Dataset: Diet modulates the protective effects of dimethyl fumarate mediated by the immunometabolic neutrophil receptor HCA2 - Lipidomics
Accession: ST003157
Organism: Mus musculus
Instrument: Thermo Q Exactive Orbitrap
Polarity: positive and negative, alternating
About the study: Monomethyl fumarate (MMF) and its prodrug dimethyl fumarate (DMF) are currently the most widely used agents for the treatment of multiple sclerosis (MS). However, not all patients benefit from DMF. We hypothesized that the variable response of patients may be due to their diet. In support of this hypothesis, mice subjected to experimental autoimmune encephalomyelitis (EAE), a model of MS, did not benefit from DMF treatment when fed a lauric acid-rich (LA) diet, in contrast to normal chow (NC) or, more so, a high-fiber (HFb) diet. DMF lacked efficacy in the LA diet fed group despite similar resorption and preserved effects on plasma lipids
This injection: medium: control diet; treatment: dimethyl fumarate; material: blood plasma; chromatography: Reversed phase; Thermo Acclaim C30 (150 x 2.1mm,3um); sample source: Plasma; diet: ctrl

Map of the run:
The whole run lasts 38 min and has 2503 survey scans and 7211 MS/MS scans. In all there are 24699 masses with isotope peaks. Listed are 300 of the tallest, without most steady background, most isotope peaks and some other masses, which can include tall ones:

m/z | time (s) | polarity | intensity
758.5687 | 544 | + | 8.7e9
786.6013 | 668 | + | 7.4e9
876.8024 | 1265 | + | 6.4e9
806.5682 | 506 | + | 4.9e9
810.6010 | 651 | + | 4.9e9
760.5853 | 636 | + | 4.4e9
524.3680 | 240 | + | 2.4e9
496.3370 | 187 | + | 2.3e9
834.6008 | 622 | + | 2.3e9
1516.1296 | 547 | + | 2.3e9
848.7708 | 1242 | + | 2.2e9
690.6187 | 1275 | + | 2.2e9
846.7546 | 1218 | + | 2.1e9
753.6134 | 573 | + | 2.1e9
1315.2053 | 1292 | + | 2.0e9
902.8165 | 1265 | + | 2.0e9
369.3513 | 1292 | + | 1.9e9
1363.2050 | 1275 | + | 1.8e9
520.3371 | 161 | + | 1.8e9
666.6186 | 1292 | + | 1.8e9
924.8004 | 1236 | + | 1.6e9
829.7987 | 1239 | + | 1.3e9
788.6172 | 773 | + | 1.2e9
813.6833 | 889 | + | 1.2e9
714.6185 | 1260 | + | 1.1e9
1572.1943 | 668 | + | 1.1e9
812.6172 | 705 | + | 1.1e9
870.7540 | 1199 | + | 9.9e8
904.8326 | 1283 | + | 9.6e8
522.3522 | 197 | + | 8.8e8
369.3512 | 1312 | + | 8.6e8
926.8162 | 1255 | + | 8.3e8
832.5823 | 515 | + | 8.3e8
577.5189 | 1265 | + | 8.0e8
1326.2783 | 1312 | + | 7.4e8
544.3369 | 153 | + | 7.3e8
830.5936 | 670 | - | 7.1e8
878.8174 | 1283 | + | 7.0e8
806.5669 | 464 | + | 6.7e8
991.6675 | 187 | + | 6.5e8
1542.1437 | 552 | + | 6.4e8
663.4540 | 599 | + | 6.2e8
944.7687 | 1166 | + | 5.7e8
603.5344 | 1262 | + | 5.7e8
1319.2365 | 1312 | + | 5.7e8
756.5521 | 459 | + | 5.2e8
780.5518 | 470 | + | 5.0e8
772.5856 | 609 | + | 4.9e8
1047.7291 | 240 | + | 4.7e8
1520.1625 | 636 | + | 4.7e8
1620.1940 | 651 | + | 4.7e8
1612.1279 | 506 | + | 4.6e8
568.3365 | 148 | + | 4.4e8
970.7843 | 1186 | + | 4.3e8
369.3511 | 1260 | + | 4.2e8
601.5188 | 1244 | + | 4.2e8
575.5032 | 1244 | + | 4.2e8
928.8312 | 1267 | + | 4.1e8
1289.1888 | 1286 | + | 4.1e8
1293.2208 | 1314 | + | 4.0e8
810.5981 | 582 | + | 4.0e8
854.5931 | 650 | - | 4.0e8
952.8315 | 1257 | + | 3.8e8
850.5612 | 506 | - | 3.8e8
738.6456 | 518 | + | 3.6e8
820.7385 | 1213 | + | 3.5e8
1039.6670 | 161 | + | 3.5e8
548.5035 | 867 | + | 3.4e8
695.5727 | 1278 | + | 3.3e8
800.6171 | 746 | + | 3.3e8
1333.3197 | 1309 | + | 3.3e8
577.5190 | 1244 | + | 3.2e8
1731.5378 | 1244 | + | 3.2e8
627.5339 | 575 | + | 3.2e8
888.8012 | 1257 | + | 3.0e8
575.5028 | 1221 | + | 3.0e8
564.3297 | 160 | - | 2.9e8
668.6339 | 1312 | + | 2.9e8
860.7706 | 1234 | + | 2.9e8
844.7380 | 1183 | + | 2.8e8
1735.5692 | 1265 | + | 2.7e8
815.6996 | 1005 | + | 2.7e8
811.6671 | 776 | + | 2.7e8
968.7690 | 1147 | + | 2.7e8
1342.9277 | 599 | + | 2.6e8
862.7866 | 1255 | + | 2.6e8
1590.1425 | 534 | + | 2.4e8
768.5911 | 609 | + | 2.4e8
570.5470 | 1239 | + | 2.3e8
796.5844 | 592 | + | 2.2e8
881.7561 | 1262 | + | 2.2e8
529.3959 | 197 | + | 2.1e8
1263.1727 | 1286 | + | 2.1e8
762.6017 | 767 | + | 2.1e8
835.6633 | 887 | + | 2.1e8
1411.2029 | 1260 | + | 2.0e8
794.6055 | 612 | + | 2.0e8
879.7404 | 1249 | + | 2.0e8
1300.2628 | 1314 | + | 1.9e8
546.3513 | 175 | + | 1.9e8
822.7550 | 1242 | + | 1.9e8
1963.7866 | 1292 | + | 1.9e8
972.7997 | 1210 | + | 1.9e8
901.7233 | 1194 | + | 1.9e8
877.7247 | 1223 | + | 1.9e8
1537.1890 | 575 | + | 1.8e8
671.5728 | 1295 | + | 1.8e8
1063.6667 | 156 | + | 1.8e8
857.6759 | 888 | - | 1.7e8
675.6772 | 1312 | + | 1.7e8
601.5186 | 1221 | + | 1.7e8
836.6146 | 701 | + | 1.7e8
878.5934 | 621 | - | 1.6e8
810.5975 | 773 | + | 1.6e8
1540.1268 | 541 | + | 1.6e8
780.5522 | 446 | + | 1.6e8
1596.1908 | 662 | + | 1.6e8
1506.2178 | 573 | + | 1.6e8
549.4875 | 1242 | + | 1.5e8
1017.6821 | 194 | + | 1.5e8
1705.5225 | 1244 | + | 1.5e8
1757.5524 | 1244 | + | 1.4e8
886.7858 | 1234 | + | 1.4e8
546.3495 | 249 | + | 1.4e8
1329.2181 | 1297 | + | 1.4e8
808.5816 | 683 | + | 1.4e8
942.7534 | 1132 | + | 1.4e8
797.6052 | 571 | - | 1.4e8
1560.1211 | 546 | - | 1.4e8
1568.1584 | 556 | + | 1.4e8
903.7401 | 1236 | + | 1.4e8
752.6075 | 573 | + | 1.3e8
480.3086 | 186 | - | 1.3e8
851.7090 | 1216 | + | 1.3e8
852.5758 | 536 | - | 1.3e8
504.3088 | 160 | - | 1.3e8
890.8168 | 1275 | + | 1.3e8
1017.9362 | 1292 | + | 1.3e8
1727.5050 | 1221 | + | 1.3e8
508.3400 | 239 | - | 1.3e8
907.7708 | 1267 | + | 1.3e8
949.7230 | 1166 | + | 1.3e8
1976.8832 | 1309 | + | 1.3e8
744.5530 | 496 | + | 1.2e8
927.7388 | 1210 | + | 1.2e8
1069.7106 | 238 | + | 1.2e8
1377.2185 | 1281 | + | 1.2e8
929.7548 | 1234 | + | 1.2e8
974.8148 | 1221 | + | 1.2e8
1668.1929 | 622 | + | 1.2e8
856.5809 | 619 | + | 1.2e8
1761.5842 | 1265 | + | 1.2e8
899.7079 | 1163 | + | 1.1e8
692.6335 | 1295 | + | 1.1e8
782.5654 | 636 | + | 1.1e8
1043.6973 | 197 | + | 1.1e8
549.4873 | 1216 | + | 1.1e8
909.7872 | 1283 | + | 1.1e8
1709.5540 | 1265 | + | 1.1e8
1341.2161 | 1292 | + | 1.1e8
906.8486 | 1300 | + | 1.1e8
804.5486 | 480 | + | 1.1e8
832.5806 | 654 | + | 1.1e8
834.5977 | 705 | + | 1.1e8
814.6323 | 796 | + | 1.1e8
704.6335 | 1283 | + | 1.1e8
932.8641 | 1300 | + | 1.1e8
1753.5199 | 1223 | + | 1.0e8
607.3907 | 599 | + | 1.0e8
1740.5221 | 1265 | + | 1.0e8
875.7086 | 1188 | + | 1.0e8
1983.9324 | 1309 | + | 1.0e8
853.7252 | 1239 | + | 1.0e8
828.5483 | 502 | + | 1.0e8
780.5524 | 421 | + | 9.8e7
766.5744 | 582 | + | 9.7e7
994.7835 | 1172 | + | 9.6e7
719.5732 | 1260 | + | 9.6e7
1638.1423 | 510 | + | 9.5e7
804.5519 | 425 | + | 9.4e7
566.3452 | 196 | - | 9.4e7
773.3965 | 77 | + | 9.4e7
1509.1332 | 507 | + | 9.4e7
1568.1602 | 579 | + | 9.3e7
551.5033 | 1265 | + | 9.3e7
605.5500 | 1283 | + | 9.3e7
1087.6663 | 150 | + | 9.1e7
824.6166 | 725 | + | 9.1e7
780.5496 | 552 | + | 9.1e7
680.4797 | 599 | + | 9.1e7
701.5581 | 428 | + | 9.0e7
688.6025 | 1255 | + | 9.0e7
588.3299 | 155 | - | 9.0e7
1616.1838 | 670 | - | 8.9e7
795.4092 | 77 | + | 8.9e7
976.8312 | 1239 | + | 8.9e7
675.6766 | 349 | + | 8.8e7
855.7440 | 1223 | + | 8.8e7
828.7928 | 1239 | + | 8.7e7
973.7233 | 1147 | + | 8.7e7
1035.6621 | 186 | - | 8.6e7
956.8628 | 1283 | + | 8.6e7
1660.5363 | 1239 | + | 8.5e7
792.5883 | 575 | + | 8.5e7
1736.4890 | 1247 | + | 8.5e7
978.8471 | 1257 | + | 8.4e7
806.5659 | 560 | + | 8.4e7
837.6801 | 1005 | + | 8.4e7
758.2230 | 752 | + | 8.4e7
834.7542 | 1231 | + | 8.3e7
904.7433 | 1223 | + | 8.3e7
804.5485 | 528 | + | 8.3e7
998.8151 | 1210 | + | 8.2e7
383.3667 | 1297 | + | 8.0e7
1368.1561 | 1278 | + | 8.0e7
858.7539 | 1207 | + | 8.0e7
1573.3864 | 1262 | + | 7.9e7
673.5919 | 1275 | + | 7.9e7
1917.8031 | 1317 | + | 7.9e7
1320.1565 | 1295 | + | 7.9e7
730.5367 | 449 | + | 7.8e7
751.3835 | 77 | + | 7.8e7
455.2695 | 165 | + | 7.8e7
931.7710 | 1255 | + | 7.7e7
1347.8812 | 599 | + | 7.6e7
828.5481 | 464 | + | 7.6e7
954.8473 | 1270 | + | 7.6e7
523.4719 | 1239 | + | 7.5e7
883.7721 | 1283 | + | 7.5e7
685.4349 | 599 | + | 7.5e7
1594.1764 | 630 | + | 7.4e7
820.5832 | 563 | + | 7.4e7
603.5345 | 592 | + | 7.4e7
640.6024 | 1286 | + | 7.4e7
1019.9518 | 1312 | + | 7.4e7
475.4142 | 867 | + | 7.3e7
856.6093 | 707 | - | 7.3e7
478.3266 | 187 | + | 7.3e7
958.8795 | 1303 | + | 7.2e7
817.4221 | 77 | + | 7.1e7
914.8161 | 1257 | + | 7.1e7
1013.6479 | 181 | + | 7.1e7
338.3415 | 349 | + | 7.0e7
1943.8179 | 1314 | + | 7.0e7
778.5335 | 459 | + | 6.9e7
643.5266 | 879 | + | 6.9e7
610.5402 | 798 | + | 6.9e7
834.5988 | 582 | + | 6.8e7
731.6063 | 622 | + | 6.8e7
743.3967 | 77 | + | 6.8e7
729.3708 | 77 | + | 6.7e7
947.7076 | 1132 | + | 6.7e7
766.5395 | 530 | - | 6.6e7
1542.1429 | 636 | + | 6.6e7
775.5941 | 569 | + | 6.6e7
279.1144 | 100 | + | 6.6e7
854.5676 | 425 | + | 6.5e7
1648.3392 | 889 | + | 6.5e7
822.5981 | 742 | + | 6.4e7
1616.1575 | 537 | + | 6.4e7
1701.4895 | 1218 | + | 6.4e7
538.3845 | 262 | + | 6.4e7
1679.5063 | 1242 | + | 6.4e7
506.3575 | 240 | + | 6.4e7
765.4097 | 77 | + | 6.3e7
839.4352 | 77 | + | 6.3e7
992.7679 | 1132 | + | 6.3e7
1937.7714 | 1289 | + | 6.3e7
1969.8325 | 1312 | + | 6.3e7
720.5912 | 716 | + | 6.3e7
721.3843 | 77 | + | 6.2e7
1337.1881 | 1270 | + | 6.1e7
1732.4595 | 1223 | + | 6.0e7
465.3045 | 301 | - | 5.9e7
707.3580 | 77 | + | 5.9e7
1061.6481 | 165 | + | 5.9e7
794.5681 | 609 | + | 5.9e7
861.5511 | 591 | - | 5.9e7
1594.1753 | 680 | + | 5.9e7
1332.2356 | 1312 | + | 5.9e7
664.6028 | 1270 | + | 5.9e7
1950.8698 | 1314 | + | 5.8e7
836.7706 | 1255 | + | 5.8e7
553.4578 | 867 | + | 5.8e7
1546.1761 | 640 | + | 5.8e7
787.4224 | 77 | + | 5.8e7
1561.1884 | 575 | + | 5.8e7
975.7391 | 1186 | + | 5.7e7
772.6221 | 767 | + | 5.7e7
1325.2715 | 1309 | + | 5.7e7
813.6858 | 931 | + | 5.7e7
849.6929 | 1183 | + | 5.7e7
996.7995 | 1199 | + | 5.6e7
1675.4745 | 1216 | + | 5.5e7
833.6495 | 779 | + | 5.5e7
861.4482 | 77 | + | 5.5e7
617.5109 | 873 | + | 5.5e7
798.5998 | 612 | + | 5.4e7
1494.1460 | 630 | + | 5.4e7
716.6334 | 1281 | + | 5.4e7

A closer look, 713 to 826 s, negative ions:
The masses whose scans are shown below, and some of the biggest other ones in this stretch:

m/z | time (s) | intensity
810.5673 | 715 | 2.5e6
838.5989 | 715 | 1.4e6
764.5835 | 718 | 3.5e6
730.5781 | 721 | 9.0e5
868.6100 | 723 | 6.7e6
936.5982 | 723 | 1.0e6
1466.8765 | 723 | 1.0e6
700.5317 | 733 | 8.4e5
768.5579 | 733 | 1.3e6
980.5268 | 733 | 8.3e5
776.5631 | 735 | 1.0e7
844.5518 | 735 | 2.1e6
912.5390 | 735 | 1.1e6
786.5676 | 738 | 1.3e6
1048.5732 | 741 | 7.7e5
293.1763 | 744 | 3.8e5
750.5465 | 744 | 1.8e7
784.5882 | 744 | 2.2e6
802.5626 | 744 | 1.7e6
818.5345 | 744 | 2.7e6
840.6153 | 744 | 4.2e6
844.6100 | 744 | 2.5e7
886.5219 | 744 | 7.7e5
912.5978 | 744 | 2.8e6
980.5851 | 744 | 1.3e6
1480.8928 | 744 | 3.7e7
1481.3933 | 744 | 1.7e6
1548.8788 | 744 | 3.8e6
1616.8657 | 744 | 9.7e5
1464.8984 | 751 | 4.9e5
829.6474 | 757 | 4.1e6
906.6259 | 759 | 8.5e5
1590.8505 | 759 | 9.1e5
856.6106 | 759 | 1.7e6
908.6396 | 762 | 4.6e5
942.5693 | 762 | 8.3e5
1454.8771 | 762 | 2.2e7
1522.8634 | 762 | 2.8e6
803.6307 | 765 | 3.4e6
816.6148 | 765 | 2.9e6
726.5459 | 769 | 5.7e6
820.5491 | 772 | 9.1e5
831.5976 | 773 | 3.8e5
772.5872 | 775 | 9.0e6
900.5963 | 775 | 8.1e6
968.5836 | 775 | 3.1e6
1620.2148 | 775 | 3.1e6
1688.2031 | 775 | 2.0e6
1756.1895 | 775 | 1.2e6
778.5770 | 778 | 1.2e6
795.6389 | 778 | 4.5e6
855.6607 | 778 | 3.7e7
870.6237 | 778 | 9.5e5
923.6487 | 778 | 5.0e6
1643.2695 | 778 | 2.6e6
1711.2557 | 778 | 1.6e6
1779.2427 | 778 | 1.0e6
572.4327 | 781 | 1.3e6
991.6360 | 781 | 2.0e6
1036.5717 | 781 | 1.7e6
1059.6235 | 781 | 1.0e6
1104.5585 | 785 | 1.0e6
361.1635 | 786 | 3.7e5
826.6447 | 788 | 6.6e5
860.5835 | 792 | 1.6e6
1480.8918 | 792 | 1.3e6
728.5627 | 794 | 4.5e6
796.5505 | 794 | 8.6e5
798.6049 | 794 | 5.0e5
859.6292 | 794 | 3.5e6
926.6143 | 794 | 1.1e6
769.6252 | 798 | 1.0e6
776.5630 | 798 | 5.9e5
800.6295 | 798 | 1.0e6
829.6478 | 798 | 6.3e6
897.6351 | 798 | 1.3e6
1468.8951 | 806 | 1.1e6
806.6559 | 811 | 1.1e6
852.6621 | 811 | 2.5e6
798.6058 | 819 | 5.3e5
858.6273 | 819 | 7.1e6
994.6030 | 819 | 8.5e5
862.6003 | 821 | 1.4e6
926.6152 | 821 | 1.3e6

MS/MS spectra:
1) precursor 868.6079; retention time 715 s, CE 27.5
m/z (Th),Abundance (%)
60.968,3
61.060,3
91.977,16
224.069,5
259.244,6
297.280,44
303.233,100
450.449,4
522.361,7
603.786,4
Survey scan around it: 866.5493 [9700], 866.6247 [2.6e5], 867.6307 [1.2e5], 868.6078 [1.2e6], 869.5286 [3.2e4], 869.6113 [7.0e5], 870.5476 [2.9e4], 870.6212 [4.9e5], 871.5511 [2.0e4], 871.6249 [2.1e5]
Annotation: Ion C48H87NO10P-, likely [M+HCOO]- of C47H86NO8P; structure open.
Peak assignments: m/z 224.069 C7H15NO5P-; m/z 259.244 C19H31-; m/z 297.280 C19H37O2-; m/z 303.233 C20H31O2-; m/z 522.361 C26H53NO7P-

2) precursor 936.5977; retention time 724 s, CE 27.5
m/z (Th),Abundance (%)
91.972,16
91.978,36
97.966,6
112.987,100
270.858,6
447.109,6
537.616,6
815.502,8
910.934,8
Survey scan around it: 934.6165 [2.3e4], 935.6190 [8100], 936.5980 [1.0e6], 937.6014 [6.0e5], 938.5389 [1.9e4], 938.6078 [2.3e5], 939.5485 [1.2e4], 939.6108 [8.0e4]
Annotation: Elutes with scan 1, and together they fit one molecule, C47H86NO8P, as [M+HCOO]- there and [M+HCOO+HCOONa]- here. The ion is then C49H88NNaO12P-.
Peak assignments: m/z 112.987 C2H2NaO4-; m/z 815.502 C41H77NaO12P-

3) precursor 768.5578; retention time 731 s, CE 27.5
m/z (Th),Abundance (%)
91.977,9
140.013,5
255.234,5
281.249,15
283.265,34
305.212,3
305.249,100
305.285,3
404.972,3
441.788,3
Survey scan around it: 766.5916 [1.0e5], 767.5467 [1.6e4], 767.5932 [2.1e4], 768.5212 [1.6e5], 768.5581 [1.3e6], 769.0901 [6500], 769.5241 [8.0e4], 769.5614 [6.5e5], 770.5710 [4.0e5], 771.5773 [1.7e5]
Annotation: phosphatidylethanolamine; PE 18:0_20:3; C43H80NO8P; [M-H]-. Chain lengths come from the fragments; sn-positions and double-bond positions are open.
Peak assignments: m/z 140.013 C2H7NO4P-; m/z 255.234 C16H31O2-; m/z 281.249 C18H33O2-; m/z 283.265 C18H35O2-; m/z 305.249 C20H33O2-

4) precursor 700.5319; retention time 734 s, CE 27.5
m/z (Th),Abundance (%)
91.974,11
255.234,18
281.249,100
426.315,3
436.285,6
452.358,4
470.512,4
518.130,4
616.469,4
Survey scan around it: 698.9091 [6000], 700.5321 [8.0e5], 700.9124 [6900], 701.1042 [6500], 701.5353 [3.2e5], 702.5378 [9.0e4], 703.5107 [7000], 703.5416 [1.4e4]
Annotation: Ion C39H75NO7P-, likely [M-H]- of C39H76NO7P; structure open. Likely class: Glycerophospholipids.
Peak assignments: m/z 255.234 C16H31O2-; m/z 281.249 C18H33O2-; m/z 436.285 C21H43NO6P-

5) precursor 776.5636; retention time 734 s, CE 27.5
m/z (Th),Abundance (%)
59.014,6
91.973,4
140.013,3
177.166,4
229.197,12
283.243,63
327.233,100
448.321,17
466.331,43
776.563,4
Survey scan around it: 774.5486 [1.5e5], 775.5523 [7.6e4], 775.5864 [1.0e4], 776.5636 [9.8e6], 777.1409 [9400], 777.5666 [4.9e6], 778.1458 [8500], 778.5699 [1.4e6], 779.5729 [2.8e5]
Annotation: Ion formula C45H79NO7P-; adduct and structure open. Likely class: Glycerophospholipids.
Peak assignments: m/z 59.014 C2H3O2-; m/z 229.197 C17H25-; m/z 283.243 C21H31-; m/z 448.321 C23H47NO5P-; m/z 776.563 C45H79NO7P- (precursor)

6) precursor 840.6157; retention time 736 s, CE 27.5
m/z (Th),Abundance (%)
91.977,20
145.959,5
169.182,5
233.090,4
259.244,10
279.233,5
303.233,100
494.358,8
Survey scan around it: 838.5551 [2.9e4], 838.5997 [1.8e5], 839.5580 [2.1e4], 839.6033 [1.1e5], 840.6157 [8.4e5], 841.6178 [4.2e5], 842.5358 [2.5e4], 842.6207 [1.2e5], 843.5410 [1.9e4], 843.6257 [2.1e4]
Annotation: Ion C47H87NO9P-, likely [M+HCOO]- of C46H86NO7P; structure open. Likely class: Glycerophospholipids.
Peak assignments: m/z 259.244 C19H31-; m/z 279.233 C18H31O2-; m/z 303.233 C20H31O2-

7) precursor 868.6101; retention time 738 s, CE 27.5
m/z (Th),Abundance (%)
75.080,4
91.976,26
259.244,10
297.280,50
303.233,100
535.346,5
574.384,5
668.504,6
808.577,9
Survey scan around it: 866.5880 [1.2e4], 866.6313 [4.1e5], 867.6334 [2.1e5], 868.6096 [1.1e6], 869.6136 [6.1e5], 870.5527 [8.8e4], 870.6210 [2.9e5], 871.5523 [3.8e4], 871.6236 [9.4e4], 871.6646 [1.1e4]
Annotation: Ion C48H87NO10P-, likely [M+HCOO]- of C47H86NO8P; structure open. Likely class: Glycerophospholipids.
Peak assignments: m/z 259.244 C19H31-; m/z 297.280 C19H37O2-; m/z 303.233 C20H31O2-; m/z 668.504 C38H71NO6P-

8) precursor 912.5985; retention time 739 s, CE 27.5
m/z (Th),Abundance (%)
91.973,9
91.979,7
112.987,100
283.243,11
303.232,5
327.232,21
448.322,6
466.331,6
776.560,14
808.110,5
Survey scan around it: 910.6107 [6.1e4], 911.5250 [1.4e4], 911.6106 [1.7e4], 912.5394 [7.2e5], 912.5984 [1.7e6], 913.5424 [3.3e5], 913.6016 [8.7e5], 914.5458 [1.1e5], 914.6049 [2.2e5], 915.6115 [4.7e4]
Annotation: Ion formula C47H88NNaO12P-; adduct and structure open. Another ion of the same compound would help confirm this.

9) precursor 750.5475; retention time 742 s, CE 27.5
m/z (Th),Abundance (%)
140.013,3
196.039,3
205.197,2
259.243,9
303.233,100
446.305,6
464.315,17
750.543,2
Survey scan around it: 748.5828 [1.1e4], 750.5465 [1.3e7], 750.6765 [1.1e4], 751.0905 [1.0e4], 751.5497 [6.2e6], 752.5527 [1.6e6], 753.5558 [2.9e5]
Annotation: Ion formula C43H77NO7P-; adduct and structure open. Likely class: Glycerophospholipids.
Peak assignments: m/z 259.243 C19H31-; m/z 303.233 C20H31O2-; m/z 446.305 C23H45NO5P-; m/z 464.315 C23H47NO6P-; m/z 750.543 C43H77NO7P- (precursor)

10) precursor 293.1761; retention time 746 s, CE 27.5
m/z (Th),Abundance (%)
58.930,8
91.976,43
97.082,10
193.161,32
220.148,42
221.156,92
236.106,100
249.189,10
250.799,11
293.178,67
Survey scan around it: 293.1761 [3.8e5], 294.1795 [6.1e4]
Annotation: Ion C17H25O4-, likely [M-H]- of C17H26O4; structure open.
Ranked candidates for C17H26O4 [M-H]-: CC(C)(C)C1=CC(O)(CCC(=O)O)C=C(C(C)(C)C)C1=O 0.17; CCOC(=O)C1=CC(O)(C(C)(C)C)C(=O)C(C(C)(C)C)=C1 0.04; (3,5-ditert-butyl-4-hydroxyphenyl) 3-hydroxypropanoate, CC(C)(C)c1cc(OC(=O)CCO)cc(C(C)(C)C)c1O 0.04; not listed 0.75
Peak assignments: m/z 193.161 C13H21O-; m/z 220.148 C14H20O2-•; m/z 221.156 C14H21O2- loss of C3H4O2; m/z 236.106 C13H16O4-•; m/z 249.189 C16H25O2- loss of CO2; m/z 293.178 C17H25O4- (precursor)

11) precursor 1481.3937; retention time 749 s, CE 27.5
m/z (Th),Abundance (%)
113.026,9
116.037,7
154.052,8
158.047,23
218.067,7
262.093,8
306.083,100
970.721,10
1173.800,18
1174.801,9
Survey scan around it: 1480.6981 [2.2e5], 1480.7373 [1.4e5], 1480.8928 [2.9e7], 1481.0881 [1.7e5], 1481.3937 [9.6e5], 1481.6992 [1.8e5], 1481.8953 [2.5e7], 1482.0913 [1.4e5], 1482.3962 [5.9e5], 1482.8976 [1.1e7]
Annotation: Fragments with one fitting formula: 154.052 C7H8NO3-, 113.026 C5H5O3-.

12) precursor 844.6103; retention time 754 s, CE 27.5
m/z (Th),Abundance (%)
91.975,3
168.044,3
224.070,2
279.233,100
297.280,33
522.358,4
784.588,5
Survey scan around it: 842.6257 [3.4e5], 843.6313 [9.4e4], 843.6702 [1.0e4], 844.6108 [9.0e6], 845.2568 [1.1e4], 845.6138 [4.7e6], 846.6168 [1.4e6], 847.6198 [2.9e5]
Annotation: Fragments are those of a phosphatidylcholine. Mass fits PC 18:2_19:0, C45H86NO8P, as [M+HCOO]-.
Peak assignments: m/z 279.233 C18H31O2-; m/z 297.280 C19H37O2-; m/z 784.588 C44H83NO8P- loss of C2H4O2

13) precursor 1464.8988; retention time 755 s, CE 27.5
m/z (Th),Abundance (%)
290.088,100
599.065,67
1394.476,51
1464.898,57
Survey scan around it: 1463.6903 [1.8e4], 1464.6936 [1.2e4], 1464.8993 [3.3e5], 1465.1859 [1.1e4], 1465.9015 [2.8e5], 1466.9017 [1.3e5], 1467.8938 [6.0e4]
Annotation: Tentative composition C73H130N3O26-. A better scan would help confirm this.

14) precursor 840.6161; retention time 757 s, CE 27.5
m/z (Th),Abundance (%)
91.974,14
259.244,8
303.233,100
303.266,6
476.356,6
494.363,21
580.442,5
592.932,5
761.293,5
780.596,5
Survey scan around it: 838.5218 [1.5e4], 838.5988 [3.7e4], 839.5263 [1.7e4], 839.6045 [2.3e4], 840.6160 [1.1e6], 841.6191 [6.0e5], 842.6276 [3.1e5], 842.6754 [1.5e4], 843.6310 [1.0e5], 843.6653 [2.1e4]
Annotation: Ion C47H87NO9P-, likely [M+HCOO]- of C46H86NO7P; structure open. Likely class: Glycerophospholipids.
Peak assignments: m/z 259.244 C19H31-; m/z 303.233 C20H31O2-; m/z 476.356 C25H51NO5P-; m/z 494.363 C25H53NO6P-; m/z 780.596 C45H83NO7P- loss of C2H4O2

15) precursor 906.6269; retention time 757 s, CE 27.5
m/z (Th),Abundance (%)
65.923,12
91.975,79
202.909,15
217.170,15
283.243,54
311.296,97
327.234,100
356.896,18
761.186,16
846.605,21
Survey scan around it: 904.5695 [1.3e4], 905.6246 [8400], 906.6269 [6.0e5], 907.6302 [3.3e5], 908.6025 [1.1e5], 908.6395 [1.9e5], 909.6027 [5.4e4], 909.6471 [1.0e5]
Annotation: phosphatidylcholine; PC 20:0_22:6; C50H88NO8P; [M+HCOO]-.
Peak assignments: m/z 283.243 C21H31-; m/z 311.296 C20H39O2-; m/z 846.605 C49H85NO8P- loss of C2H4O2

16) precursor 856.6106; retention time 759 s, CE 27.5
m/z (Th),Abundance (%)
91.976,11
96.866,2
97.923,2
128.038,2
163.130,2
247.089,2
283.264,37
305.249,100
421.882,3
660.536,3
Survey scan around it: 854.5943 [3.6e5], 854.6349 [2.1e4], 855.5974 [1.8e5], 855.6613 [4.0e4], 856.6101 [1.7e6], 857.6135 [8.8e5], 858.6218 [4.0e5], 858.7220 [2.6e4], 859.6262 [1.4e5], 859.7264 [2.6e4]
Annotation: Ion formula C47H87NO10P-; adduct and structure open. Likely class: Glycerophospholipids.
Peak assignments: m/z 283.264 C18H35O2-; m/z 305.249 C20H33O2-

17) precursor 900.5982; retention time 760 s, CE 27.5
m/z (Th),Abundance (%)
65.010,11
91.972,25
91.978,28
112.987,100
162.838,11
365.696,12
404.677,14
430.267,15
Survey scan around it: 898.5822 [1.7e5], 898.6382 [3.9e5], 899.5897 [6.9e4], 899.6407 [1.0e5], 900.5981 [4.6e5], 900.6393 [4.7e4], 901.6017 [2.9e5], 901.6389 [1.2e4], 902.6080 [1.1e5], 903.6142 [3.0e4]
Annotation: Tentative composition C48H87NO12P-. Another ion of the same compound would help confirm this.

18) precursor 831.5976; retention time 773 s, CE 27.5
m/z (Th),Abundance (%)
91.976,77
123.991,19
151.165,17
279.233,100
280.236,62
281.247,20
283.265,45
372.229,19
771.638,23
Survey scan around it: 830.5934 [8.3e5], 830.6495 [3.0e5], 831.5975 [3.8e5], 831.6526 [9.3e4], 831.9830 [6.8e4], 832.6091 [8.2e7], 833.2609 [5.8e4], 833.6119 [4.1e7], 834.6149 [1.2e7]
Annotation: Tentative composition C45H85NO10P-. What was isolated is the M+1 isotope of that ion.

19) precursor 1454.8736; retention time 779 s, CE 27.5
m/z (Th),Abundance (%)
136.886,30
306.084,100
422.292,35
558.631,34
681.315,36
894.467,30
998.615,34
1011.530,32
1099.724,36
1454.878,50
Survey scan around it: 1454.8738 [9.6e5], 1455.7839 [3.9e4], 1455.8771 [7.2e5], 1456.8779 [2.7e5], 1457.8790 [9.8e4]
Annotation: [M-H]- of C71H129N3O27; a weak lead is CCCCCCCCCCCCCC=CC(O)C(COC1OC(CO)C(OC2OC(CO)C(OC3OC(CO)C(O)C(O)C3NC(C)=O)C(OC3(C(=O)O)CC(O)C(NC(=O)CO)C(C(O)C(O)CO)O3)C2O)C(O)C1O)NC(=O)CCCCCCCCCCCCCCCCCCCCC or something close to it. Likely class: Sphingolipids. A better scan would help confirm this.
Ranked candidates for C71H129N3O27 [M-H]-: CCCCCCCCCCCCCC=CC(O)C(COC1OC(CO)C(OC2OC(CO)C(OC3OC(CO)C(O)C(O)C3NC(C)=O)C(OC3(C(=O)O)CC(O)C(NC(=O)CO)C(C(O)C(O)CO)O3)C2O)C(O)C1O)NC(=O)CCCCCCCCCCCCCCCCCCCCC 0.12; not listed 0.88
Peak assignments: m/z 306.084 C11H16NO9-; m/z 422.292 C24H40NO5-; m/z 1454.878 C71H128N3O27- (precursor)

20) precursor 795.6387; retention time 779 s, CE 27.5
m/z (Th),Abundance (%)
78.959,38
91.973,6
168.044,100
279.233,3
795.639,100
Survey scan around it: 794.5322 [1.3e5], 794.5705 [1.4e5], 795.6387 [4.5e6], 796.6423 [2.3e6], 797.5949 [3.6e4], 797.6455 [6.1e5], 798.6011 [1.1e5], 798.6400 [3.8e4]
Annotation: Probably SM 41:3;O2, C46H89N2O6P, as [M-H]-.
Peak assignments: m/z 78.959 O3P-; m/z 168.044 C4H11NO4P-; m/z 795.639 C46H88N2O6P- (precursor)

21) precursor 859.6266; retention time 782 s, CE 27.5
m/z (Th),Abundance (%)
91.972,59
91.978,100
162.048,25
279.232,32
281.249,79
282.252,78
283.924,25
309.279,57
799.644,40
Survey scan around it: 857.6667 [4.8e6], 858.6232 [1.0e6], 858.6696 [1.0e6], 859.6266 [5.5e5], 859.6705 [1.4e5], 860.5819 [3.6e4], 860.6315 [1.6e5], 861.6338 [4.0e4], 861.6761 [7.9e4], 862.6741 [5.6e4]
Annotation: Ion formula C47H89NO10P-; adduct and structure open. What was isolated is the M+1 isotope of that ion.

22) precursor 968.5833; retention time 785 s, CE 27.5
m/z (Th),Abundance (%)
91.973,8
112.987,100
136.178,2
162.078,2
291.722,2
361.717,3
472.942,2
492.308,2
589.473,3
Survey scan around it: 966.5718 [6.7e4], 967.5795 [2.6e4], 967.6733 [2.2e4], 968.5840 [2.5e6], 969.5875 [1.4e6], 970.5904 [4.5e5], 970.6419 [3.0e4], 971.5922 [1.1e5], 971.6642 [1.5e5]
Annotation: Tentative composition C49H86F3NO12P-. Another ion of the same compound would help confirm this.
Peak assignments: m/z 112.987 C2F3O2-

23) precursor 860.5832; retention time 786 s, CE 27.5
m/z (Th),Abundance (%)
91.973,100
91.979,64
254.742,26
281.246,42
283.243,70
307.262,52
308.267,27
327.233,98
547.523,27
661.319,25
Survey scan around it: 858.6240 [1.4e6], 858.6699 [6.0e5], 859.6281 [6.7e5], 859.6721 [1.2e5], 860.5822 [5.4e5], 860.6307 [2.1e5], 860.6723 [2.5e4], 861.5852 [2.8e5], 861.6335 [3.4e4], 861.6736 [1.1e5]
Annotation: Tentative composition C49H83NO9P-.

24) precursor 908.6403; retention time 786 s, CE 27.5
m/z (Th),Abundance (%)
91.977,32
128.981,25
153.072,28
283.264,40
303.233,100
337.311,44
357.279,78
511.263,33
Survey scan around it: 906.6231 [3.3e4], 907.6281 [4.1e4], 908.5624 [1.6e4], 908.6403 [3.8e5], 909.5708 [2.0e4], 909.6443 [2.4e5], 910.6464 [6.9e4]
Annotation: Probably PC 42:5, C50H90NO8P, as [M+HCOO]-.
Peak assignments: m/z 153.072 C12H9-; m/z 283.264 C18H35O2-; m/z 303.233 C20H31O2-; m/z 337.311 C22H41O2-; m/z 357.279 C24H37O2-

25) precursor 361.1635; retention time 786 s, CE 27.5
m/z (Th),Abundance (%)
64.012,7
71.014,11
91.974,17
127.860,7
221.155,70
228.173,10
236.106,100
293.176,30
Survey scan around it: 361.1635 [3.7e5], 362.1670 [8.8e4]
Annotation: Ion C18H26NaO6-, likely [M-H+HCOONa]- of C17H26O4; structure open. Another ion of the same compound would help confirm this.
Peak assignments: m/z 71.014 C3H3O2-; m/z 221.155 C14H21O2-; m/z 236.106 C13H16O4-•

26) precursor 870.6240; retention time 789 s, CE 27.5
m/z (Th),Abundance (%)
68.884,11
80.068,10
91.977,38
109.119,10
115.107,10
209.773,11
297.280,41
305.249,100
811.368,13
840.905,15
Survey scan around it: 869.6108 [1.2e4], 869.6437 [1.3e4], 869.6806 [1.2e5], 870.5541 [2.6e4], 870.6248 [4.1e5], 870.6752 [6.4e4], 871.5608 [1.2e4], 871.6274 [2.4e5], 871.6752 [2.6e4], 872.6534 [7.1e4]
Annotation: Ion C48H89NO10P-, likely [M+HCOO]- of C47H88NO8P; structure open. Likely class: Glycerophospholipids. A better scan would help confirm this.
Peak assignments: m/z 297.280 C19H37O2-; m/z 305.249 C20H33O2-

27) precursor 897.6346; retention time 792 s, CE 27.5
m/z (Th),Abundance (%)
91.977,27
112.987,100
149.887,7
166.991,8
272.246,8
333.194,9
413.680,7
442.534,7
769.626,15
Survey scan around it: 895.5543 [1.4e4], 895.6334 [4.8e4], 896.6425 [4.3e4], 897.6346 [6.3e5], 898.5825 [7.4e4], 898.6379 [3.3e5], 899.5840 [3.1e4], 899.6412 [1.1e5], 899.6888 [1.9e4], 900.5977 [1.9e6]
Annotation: Tentative composition C47H91N2NaO10P-. Another ion of the same compound would help confirm this.
Peak assignments: m/z 166.991 C7H4O3P-

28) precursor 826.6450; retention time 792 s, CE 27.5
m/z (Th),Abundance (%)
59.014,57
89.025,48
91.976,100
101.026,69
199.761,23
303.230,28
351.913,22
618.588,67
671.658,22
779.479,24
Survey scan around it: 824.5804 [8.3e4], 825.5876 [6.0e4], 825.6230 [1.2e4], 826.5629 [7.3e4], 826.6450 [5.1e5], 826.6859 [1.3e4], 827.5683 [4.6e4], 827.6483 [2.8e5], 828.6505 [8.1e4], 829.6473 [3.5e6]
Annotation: Fragments with one fitting formula: 89.025 C3H5O3-, 59.014 C2H3O2-.

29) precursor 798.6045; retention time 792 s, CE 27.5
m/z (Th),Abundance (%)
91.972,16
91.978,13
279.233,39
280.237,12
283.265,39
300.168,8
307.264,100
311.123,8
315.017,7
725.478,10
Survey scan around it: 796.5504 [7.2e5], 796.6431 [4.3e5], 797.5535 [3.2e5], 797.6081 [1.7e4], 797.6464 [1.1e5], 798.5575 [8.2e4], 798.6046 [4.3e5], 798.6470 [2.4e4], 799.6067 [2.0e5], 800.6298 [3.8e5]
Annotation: Ion C45H85NO8P-, likely [M-H]- of C45H86NO8P; structure open. Likely class: Glycerophospholipids.
Ranked candidates for C45H86NO8P [M-H]-: CCCCCC=CCC=CCCCCCCCCCC(=O)OCC(COP(=O)(O)OCCN(C)C)OC(=O)CCCCCCCCCCCCCCCCC 0.26; CCCCCC=CCC=CCCCCCCCCCC(=O)OC(COC(=O)CCCCCCCCCCCCCCCCC)COP(=O)(O)OCCN(C)C 0.20; not listed 0.54
Peak assignments: m/z 279.233 C18H31O2-; m/z 283.265 C18H35O2-; m/z 307.264 C20H35O2-

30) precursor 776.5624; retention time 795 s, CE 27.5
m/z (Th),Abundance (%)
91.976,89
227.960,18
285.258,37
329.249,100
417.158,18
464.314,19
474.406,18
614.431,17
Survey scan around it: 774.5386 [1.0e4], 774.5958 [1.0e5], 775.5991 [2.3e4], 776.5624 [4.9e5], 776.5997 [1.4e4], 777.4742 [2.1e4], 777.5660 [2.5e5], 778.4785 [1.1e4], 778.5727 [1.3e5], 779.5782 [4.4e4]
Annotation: Ion C45H79NO7P-, likely [M-H]- of C45H80NO7P; structure open. Likely class: Glycerophospholipids.
Peak assignments: m/z 285.258 C21H33-; m/z 329.249 C22H33O2-; m/z 464.314 C23H47NO6P-; m/z 474.406 C31H54O3-•; m/z 614.431 C34H63O7P-•

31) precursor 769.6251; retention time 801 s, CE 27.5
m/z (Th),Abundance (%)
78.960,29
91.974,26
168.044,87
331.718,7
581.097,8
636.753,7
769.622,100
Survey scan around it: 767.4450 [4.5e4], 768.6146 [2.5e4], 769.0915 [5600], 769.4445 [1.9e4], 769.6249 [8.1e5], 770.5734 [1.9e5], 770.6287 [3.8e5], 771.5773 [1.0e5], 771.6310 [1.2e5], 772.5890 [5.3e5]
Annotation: Elutes with scan 27, whose fragments include this mass, so it may be a piece broken off in the ion source. From this scan alone: A weak lead: SM 39:2;O2, C44H87N2O6P, [M-H]-.
Peak assignments: m/z 78.960 O3P-; m/z 168.044 C4H11NO4P-; m/z 769.622 C44H86N2O6P- (precursor)

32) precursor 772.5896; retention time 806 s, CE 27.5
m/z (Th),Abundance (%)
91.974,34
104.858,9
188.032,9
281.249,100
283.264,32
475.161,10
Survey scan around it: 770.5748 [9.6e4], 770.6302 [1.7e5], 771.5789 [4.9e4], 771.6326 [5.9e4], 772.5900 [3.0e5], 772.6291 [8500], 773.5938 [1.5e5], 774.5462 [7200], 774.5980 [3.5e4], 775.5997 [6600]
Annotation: Probably PE 38:1, C43H84NO8P, as [M-H]-. A better scan would help confirm this.
Peak assignments: m/z 281.249 C18H33O2-; m/z 283.264 C18H35O2-

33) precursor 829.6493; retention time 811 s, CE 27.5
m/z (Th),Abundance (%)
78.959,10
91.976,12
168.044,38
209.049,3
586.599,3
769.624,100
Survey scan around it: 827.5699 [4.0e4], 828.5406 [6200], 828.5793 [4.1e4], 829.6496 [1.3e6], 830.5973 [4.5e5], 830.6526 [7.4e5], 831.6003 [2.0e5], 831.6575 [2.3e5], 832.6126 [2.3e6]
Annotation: [M+HCOO]- of SM 40:2;O2, C45H89N2O6P.
Peak assignments: m/z 78.959 O3P-; m/z 168.044 C4H11NO4P-; m/z 769.624 C44H86N2O6P- loss of C2H4O2

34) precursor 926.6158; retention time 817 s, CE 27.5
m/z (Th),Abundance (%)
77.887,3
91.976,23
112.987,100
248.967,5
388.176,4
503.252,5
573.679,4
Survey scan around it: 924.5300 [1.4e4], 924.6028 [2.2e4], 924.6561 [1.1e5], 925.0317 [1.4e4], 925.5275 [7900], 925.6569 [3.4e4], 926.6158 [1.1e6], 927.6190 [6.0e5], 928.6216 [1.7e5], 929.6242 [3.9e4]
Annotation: Tentative composition C48H90NNaO12P-. Another ion of the same compound would help confirm this.

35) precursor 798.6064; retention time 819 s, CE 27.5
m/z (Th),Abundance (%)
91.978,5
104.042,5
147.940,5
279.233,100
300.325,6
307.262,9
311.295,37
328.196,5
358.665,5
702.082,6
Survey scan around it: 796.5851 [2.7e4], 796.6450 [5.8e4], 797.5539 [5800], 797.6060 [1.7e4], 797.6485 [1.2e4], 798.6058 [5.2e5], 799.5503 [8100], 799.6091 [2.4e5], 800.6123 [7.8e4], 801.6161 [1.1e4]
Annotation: Ion C45H85NO8P-, likely [M-H]- of C45H86NO8P; structure open. Likely class: Glycerophospholipids. A better scan would help confirm this.
Ranked candidates for C45H86NO8P [M-H]-: CCCCCC=CCC=CCCCCCCCCCC(=O)OCC(COP(=O)(O)OCCN(C)C)OC(=O)CCCCCCCCCCCCCCCCC 0.24; CCCCCC=CCC=CCCCCCCCCCC(=O)OC(COC(=O)CCCCCCCCCCCCCCCCC)COP(=O)(O)OCCN(C)C 0.18; not listed 0.58
Peak assignments: m/z 279.233 C18H31O2-; m/z 311.295 C20H39O2-

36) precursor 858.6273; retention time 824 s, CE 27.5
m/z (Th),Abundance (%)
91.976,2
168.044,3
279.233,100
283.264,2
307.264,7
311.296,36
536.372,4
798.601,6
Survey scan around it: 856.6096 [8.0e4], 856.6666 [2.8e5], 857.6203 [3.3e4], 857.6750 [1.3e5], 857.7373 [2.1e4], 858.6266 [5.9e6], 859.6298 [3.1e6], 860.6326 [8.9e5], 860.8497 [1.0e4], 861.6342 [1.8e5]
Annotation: Level 3: PC 18:2_20:0 | C46H88NO8P | [M+HCOO]-. Chain lengths come from the fragments; sn-positions and double-bond positions are open.
Peak assignments: m/z 279.233 C18H31O2-; m/z 307.264 C20H35O2-; m/z 311.296 C20H39O2-; m/z 798.601 C45H85NO8P- loss of C2H4O2

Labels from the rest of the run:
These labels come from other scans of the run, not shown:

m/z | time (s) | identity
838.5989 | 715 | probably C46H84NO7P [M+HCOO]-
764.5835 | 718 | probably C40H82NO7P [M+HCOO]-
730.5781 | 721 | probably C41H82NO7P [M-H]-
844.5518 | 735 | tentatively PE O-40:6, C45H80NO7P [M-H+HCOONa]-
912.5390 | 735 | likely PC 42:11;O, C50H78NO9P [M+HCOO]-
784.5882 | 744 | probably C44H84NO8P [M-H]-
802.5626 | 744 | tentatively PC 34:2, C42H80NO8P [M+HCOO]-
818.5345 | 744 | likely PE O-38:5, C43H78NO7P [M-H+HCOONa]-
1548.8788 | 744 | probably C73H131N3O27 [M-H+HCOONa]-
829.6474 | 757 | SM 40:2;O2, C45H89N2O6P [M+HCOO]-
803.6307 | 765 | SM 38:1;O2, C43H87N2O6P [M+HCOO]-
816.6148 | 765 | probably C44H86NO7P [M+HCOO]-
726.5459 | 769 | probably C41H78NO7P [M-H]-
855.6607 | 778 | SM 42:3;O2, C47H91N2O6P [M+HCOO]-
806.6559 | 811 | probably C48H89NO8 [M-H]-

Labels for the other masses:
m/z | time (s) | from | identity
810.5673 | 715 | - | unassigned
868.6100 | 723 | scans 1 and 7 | probably C47H86NO8P [M+HCOO]-
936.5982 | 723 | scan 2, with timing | probably [M+HCOO+HCOONa]- of the molecule that gives 868.6100 (C47H86NO8P)
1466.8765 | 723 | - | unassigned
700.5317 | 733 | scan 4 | probably C39H76NO7P [M-H]-
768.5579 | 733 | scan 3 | PE 18:0_20:3, C43H80NO8P [M-H]-
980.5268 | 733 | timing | probably [M+HCOO+HCOONa]- of the molecule that gives 912.5390 (likely PC 42:11;O)
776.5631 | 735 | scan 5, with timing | probably [M-H]- of the molecule that gives 844.5518 (tentatively PE O-40:6)
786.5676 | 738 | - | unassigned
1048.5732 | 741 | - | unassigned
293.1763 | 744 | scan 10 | probably C17H26O4 [M-H]-
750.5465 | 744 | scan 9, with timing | probably [M-H]- of the molecule that gives 818.5345 (likely PE O-38:5)
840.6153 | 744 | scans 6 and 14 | probably C46H86NO7P [M+HCOO]-
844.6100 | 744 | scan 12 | PC 18:2_19:0, C45H86NO8P [M+HCOO]-
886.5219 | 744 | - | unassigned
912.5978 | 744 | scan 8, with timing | probably [M+HCOO+HCOONa]- of the molecule that gives 844.6100 (PC 18:2_19:0)
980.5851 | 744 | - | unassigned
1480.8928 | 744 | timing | probably [M-H]- of the molecule that gives 1548.8788 (C73H131N3O27)
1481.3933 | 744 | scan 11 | unassigned
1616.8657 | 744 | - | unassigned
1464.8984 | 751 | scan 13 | tentatively C73H130N3O26-
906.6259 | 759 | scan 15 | PC 20:0_22:6, C50H88NO8P [M+HCOO]-
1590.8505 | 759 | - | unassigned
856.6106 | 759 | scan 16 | C47H87NO10P-
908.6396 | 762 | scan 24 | likely PC 42:5, C50H90NO8P [M+HCOO]-
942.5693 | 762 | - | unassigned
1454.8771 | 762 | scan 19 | tentatively CCCCCCCCCCCCCC=CC(O)C(COC1OC(CO)C(OC2OC(CO)C(OC3OC(CO)C(O)C(O)C3NC(C)=O)C(OC3(C(=O)O)CC(O)C(NC(=O)CO)C(C(O)C(O)CO)O3)C2O)C(O)C1O)NC(=O)CCCCCCCCCCCCCCCCCCCCC or an isomer, C71H129N3O27 [M-H]-
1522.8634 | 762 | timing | probably [M-H+HCOONa]- of the molecule that gives 1454.8771 (C71H129N3O27)
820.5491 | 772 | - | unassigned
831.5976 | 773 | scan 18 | perhaps an isotope peak of C45H85NO10P-
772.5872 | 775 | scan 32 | likely PE 38:1, C43H84NO8P [M-H]-
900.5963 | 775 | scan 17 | tentatively C48H87NO12P-
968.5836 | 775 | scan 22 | tentatively C49H86F3NO12P-
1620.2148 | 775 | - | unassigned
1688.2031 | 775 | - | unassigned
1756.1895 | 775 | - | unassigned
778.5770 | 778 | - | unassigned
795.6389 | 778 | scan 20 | likely SM 41:3;O2, C46H89N2O6P [M-H]-
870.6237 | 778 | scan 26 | probably C47H88NO8P [M+HCOO]-
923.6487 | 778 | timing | probably [M+HCOO+HCOONa]- of the molecule that gives 855.6607 (SM 42:3;O2)
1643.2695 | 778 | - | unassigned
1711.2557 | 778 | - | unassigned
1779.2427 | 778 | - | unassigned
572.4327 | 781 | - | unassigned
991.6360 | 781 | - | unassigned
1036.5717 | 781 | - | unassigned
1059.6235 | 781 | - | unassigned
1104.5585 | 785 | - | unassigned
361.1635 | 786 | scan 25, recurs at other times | probably C17H26O4 [M-H+HCOONa]- (perhaps background, or a peak's tail)
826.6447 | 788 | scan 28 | unassigned
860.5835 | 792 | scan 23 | tentatively C49H83NO9P-
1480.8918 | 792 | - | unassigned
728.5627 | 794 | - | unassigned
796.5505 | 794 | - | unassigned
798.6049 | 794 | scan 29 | probably C45H86NO8P [M-H]-
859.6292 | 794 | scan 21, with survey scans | probably an isotope peak of 858.6260
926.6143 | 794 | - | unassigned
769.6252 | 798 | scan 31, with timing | tentatively SM 39:2;O2, C44H87N2O6P [M-H]-, though it may just be an in-source fragment of the molecule that gives 829.6478 (SM 40:2;O2)
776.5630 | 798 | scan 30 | probably C45H80NO7P [M-H]-
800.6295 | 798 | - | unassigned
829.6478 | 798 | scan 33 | SM 40:2;O2, C45H89N2O6P [M+HCOO]-
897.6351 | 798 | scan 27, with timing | probably [M+HCOO+HCOONa]- of the molecule that gives 829.6478 (SM 40:2;O2)
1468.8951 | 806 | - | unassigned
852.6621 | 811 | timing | probably [M+HCOO]- of the molecule that gives 806.6559 (C48H89NO8)
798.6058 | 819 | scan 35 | probably C45H86NO8P [M-H]-
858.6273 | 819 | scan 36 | PC 18:2_20:0, C46H88NO8P [M+HCOO]-
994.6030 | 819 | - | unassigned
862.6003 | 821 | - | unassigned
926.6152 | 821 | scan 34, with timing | probably [M+HCOO+HCOONa]- of the molecule that gives 858.6273 (PC 18:2_20:0)

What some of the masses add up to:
- At 723 s, 2 masses probably come from one molecule, C47H86NO8P: 868.6100 [M+HCOO]- and 936.5982 [M+HCOO+HCOONa]-.
- At 735 s, 2 masses probably come from one molecule, likely PC 42:11;O (C50H78NO9P): 912.5390 [M+HCOO]- and 980.5268 [M+HCOO+HCOONa]-.
- At 735 s, 2 masses probably come from one molecule, tentatively PE O-40:6 (C45H80NO7P): 844.5518 [M-H+HCOONa]- and 776.5631 [M-H]-.
- At 744 s, 2 masses probably come from one molecule, PC 18:2_19:0 (C45H86NO8P): 844.6100 [M+HCOO]- and 912.5978 [M+HCOO+HCOONa]-.
- At 744 s, 2 masses probably come from one molecule, likely PE O-38:5 (C43H78NO7P): 818.5345 [M-H+HCOONa]- and 750.5465 [M-H]-.
- At 744 s, 2 masses probably come from one molecule, C73H131N3O27: 1548.8788 [M-H+HCOONa]- and 1480.8928 [M-H]-.
- At 762 s, 2 masses probably come from one molecule, tentatively CCCCCCCCCCCCCC=CC(O)C(COC1OC(CO)C(OC2OC(CO)C(OC3OC(CO)C(O)C(O)C3NC(C)=O)C(OC3(C(=O)O)CC(O)C(NC(=O)CO)C(C(O)C(O)CO)O3)C2O)C(O)C1O)NC(=O)CCCCCCCCCCCCCCCCCCCCC or an isomer (C71H129N3O27): 1454.8771 [M-H]- and 1522.8634 [M-H+HCOONa]-.
- At 778 s, 2 masses probably come from one molecule, SM 42:3;O2 (C47H91N2O6P): 855.6607 [M+HCOO]- and 923.6487 [M+HCOO+HCOONa]-.
- At 798 s, 2 masses probably come from one molecule, SM 40:2;O2 (C45H89N2O6P): 829.6478 [M+HCOO]- and 897.6351 [M+HCOO+HCOONa]-.
- At 811 s, 2 masses probably come from one molecule, C48H89NO8: 806.6559 [M-H]- and 852.6621 [M+HCOO]-.
- At 819 s, 2 masses probably come from one molecule, PC 18:2_20:0 (C46H88NO8P): 858.6273 [M+HCOO]- and 926.6152 [M+HCOO+HCOONa]-.